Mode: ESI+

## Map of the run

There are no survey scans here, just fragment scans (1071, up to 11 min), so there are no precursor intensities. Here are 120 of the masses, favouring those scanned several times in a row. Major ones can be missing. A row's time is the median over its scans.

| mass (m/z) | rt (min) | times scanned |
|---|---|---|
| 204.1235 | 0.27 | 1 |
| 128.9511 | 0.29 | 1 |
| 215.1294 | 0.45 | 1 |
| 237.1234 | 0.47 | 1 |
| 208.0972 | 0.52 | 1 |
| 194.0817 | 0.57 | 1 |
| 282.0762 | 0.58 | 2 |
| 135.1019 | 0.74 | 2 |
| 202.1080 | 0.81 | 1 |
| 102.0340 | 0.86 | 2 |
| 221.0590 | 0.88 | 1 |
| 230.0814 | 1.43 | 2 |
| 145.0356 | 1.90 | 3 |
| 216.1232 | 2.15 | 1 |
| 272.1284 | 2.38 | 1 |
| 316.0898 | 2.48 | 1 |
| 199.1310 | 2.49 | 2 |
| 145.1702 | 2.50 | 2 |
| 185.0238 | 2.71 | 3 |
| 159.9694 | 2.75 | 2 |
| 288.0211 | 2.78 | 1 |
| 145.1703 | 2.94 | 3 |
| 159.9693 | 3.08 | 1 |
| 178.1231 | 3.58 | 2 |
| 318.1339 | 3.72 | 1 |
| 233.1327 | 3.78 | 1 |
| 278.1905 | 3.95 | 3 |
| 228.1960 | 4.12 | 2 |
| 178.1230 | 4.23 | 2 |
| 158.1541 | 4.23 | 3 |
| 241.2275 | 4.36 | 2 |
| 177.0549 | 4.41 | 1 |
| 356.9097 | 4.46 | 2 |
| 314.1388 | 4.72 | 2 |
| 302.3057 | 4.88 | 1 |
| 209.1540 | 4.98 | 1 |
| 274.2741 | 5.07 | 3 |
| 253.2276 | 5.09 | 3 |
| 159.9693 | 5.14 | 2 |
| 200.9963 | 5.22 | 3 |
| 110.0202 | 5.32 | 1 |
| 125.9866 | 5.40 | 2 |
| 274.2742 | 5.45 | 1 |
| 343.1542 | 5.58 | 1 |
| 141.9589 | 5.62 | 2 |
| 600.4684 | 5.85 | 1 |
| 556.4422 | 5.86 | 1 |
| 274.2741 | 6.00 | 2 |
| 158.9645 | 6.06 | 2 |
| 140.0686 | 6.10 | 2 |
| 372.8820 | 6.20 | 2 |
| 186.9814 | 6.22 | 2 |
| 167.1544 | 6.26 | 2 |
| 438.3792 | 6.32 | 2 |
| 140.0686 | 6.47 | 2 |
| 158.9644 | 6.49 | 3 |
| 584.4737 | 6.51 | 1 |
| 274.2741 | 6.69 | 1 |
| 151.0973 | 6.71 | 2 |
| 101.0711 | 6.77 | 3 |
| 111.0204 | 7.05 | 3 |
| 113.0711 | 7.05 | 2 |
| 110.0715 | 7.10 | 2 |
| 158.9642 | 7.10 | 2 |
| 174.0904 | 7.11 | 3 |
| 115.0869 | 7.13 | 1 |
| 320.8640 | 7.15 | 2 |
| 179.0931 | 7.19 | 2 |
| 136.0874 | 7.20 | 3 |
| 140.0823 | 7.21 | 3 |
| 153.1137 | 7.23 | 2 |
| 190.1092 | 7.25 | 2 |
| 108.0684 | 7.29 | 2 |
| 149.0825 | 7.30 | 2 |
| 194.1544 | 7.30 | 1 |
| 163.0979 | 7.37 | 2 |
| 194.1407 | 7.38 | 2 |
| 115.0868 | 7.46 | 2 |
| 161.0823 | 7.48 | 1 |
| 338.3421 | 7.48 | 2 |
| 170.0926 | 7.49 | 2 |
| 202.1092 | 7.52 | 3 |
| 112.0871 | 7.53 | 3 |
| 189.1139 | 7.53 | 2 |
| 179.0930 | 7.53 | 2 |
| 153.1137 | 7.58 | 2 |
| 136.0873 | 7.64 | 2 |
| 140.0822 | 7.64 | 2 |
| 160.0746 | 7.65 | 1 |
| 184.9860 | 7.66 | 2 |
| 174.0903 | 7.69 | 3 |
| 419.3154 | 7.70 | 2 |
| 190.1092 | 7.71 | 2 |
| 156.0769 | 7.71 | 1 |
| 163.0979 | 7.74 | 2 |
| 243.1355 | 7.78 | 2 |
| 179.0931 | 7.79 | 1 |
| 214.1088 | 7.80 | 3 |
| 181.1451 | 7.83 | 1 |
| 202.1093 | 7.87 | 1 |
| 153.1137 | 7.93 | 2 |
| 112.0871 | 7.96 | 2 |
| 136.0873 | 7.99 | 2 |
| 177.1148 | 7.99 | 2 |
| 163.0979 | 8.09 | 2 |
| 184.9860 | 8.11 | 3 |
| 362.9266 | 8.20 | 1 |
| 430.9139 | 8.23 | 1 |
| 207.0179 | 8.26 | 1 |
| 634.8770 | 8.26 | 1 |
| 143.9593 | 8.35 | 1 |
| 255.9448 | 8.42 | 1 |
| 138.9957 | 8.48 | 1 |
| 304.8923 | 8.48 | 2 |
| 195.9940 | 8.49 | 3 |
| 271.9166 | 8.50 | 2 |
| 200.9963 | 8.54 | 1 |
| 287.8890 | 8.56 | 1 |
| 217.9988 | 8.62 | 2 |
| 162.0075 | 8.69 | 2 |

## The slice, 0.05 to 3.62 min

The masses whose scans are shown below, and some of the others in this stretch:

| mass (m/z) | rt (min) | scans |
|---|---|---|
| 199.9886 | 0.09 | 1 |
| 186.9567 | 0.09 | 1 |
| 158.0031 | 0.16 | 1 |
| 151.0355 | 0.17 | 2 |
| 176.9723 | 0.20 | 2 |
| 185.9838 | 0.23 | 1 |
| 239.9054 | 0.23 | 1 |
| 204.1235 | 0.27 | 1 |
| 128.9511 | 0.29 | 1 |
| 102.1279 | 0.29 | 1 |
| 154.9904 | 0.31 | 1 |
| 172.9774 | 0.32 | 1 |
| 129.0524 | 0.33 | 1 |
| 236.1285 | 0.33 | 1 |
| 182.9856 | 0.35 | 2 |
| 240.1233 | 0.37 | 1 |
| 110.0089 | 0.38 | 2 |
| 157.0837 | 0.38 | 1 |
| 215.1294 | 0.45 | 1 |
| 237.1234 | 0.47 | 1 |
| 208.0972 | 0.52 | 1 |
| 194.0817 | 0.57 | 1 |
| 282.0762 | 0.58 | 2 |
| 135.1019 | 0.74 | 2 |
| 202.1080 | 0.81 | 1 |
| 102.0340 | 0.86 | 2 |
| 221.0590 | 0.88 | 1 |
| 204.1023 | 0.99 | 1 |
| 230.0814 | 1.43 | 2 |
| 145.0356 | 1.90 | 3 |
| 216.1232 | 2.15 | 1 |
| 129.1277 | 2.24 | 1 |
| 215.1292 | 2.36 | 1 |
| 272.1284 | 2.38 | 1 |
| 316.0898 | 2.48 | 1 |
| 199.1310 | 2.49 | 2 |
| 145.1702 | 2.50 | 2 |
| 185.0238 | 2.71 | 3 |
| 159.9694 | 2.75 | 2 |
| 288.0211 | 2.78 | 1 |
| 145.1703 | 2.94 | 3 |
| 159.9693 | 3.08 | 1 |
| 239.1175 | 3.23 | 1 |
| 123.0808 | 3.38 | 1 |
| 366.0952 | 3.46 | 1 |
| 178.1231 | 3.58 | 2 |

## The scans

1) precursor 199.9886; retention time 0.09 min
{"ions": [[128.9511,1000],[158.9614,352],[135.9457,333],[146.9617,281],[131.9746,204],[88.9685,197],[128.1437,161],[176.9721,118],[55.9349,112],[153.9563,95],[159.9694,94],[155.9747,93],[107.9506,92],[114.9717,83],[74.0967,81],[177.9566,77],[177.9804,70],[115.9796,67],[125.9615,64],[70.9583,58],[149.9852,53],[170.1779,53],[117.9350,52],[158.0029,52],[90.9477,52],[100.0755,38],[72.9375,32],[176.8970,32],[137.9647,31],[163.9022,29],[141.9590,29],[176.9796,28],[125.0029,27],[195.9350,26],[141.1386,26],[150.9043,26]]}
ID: Reads as inorganic or metal-containing ion. (p = 0.80)

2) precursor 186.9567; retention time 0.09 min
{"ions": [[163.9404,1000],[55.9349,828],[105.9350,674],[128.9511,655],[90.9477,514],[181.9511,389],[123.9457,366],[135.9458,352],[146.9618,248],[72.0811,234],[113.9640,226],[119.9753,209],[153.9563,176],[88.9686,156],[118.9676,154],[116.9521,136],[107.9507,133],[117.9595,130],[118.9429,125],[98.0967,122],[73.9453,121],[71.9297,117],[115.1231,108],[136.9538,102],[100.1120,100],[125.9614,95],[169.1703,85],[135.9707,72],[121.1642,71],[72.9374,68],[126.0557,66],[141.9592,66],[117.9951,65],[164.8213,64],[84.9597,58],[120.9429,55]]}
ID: Reads as inorganic or metal-containing ion. (p = 0.80)

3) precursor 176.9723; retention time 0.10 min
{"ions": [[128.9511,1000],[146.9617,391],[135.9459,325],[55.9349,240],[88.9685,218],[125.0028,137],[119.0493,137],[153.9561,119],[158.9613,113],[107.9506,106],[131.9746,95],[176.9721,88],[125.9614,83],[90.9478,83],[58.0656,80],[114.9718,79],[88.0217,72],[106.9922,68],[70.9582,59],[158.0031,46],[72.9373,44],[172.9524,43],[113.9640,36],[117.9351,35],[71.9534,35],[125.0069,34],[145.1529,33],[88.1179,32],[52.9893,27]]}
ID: Reads as inorganic or metal-containing ion. (p = 0.80)

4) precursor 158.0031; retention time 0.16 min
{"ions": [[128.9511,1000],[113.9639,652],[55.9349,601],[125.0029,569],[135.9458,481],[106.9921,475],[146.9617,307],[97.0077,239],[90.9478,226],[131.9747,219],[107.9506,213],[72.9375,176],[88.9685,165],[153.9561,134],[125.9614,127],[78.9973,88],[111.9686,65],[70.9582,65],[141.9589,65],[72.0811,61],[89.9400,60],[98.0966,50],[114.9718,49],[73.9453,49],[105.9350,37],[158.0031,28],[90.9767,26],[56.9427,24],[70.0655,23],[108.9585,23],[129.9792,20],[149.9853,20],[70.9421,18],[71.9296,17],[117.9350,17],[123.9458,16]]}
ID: Reads as inorganic or metal-containing ion. (p = 0.80)

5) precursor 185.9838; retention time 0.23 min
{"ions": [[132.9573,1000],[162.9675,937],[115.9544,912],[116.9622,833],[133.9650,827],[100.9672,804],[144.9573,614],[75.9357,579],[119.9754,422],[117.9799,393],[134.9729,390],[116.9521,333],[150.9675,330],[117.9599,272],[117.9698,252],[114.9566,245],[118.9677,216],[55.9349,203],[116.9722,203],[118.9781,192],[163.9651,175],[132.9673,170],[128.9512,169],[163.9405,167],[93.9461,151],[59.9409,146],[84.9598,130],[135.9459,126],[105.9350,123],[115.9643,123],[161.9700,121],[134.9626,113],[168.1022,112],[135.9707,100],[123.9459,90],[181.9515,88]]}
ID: Reads as inorganic or metal-containing ion. (p = 0.80)

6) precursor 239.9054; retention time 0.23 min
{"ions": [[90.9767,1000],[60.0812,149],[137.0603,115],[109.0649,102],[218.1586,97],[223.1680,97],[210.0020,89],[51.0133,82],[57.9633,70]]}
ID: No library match. No confident formula.

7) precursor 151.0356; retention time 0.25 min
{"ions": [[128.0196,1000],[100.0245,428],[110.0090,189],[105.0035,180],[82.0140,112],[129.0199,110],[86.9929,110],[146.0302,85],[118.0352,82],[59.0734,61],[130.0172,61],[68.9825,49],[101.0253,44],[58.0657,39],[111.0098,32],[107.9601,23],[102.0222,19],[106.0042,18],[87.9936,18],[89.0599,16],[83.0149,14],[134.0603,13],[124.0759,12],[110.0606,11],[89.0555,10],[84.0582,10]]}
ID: Likely magnesium adduct ion: MgC5H7N2O2+. (p = 0.79)

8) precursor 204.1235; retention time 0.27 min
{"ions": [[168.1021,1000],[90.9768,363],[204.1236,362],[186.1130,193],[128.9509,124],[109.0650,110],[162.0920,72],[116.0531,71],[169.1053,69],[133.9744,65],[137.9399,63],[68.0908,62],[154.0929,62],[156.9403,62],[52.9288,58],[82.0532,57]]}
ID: Tentative composition C9H18NO4+. Another ion of the same compound would help confirm this. (p = 0.88).
Peak formulas, by exact mass: 109.0650: C7H9O+ | 168.1021: C9H14NO2+ loss of 2 H2O | 186.1130: C9H16NO3+ loss of H2O | 204.1236: precursor

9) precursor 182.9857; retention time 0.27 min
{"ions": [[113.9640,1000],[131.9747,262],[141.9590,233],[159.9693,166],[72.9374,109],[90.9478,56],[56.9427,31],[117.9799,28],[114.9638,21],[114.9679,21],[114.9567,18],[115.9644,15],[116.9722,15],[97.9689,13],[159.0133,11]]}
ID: Reads as inorganic or metal-containing ion. (p = 0.80)

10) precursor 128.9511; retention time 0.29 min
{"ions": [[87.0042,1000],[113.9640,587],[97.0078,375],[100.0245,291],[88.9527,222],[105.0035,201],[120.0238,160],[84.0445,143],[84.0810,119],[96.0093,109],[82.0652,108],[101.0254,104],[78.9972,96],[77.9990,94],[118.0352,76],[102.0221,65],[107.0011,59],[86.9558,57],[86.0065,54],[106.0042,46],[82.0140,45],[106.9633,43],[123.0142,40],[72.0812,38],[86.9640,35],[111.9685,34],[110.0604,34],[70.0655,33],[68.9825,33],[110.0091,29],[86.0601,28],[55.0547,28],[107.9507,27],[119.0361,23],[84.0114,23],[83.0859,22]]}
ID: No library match. No confident formula.

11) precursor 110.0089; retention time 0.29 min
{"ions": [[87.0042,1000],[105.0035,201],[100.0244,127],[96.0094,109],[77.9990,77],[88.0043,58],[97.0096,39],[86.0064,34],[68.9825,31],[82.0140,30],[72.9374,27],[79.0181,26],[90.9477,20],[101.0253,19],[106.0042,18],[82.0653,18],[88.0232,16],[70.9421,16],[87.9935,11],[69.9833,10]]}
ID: Likely magnesium adduct ion: MgC3H4NO2+. (p = 0.94)

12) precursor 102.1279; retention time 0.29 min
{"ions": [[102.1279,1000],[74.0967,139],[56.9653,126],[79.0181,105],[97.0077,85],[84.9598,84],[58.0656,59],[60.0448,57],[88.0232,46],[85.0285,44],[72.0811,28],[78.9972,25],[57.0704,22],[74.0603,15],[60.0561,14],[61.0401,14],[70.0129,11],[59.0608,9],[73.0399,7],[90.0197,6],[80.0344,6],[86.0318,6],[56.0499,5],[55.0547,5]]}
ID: Ion C6H16N+, likely [M+H]+ of C6H15N; structure open.

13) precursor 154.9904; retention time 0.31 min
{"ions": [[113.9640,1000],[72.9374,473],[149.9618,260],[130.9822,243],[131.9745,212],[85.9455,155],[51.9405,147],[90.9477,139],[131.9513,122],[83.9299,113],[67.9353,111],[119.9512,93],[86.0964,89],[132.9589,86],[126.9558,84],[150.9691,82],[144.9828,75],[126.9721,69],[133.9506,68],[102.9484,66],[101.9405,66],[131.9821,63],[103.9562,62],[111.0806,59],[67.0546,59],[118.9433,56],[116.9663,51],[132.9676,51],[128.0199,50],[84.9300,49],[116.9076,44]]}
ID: Reads as inorganic or metal-containing ion. (p = 0.80)

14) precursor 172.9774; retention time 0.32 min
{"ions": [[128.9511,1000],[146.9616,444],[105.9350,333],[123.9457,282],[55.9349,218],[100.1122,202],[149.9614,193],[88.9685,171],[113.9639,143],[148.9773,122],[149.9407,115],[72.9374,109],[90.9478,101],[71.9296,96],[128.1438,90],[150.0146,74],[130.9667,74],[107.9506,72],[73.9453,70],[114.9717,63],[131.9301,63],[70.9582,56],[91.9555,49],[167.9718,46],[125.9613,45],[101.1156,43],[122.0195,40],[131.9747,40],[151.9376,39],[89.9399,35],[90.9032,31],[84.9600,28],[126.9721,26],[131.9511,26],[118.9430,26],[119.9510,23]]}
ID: Reads as inorganic or metal-containing ion. (p = 0.80)

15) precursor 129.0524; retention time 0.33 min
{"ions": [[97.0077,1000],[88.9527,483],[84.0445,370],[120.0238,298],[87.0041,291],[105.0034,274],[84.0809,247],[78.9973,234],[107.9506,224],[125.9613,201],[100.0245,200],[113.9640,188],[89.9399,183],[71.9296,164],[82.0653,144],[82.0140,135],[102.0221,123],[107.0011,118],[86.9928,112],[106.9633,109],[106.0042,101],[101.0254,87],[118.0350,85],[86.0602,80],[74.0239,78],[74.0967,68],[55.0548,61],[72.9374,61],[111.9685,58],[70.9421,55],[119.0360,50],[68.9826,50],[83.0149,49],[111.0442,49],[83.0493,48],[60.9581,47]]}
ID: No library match. No confident formula. By mass alone: 84.0445 C4H6NO+, 74.0239 C2H4NO2+.

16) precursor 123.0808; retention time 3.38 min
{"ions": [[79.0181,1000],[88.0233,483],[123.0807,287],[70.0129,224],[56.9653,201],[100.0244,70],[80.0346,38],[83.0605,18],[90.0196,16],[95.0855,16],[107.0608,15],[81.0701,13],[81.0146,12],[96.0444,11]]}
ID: Ion C8H11O+, likely [M+H]+ of C8H10O; structure open. (p = 0.99).
Peak formulas, by exact mass: 79.0181: C5H3O+ loss of C3H8 | 123.0807: precursor

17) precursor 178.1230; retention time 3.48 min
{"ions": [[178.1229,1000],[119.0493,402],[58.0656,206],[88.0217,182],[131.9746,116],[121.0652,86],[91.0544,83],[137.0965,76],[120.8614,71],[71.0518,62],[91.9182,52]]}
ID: Ion formula C11H16NO+; adduct and structure open. (p = 1.00).
Peak formulas, by exact mass: 58.0656: C3H8N+ | 91.0544: C7H7+ loss of C4H9NO | 119.0493: C8H7O+ loss of C3H9N | 121.0652: C8H9O+ loss of C3H7N | 137.0965: C9H13O+ loss of C2H3N | 178.1229: precursor
Chance of each structure for C11H16NO [M]+: (3-formylphenyl)methyl-trimethylazanium, C[N+](C)(C)Cc1cccc(C=O)c1 33% | (2-formylphenyl)methyl-trimethylazanium, C[N+](C)(C)Cc1ccccc1C=O 27% | trimethyl(phenacyl)azanium, C[N+](C)(C)CC(=O)c1ccccc1 16% | (4-formylphenyl)methyl-trimethylazanium, C[N+](C)(C)Cc1ccc(C=O)cc1 4% | other 20%

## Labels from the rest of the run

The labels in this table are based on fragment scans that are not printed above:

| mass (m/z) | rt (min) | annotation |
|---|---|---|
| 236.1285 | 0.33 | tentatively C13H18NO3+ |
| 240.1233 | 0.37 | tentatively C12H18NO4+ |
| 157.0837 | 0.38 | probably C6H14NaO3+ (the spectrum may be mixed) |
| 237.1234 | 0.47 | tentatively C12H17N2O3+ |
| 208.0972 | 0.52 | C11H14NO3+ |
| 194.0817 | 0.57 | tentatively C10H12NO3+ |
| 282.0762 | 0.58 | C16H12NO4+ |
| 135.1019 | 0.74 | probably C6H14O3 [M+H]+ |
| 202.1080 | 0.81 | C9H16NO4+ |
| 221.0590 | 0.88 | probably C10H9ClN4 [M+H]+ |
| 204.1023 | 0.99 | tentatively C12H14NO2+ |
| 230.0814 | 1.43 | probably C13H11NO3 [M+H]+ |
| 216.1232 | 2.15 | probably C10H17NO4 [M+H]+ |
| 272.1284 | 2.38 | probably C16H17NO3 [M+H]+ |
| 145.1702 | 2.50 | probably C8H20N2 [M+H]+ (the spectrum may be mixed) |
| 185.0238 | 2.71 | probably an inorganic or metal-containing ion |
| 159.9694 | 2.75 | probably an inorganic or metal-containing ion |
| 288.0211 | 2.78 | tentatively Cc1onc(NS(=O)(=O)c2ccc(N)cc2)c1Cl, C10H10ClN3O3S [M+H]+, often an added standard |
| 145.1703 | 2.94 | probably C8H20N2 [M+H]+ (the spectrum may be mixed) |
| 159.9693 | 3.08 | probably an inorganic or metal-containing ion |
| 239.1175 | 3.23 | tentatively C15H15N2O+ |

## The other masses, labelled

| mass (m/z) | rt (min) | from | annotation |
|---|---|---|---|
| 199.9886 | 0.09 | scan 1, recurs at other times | probably an inorganic or metal-containing ion (perhaps background, or a peak's tail) |
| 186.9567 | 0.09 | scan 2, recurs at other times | probably an inorganic or metal-containing ion (perhaps background, or a peak's tail) |
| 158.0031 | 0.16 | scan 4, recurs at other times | probably an inorganic or metal-containing ion (perhaps background, or a peak's tail) |
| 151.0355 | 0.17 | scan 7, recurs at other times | probably a magnesium adduct ion (perhaps background, or a peak's tail) |
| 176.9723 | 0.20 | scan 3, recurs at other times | probably an inorganic or metal-containing ion (perhaps background, or a peak's tail) |
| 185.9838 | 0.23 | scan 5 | probably an inorganic or metal-containing ion |
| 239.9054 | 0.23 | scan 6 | unknown |
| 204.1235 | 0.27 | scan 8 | tentatively C9H18NO4+ |
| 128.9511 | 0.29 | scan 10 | unknown |
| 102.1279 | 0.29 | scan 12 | probably C6H15N [M+H]+ |
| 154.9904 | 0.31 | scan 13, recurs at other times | probably an inorganic or metal-containing ion (perhaps background, or a peak's tail) |
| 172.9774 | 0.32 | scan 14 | probably an inorganic or metal-containing ion |
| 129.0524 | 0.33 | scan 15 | unknown |
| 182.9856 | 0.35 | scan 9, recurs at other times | probably an inorganic or metal-containing ion (perhaps background, or a peak's tail) |
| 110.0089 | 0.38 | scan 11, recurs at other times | probably a magnesium adduct ion (perhaps background, or a peak's tail) |
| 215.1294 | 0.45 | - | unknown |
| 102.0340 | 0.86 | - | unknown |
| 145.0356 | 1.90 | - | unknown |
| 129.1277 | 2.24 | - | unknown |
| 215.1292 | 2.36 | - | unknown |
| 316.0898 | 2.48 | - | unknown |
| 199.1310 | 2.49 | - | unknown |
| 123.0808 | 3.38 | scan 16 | probably C8H10O [M+H]+ |
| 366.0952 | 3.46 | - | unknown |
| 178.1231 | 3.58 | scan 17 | C11H16NO+ |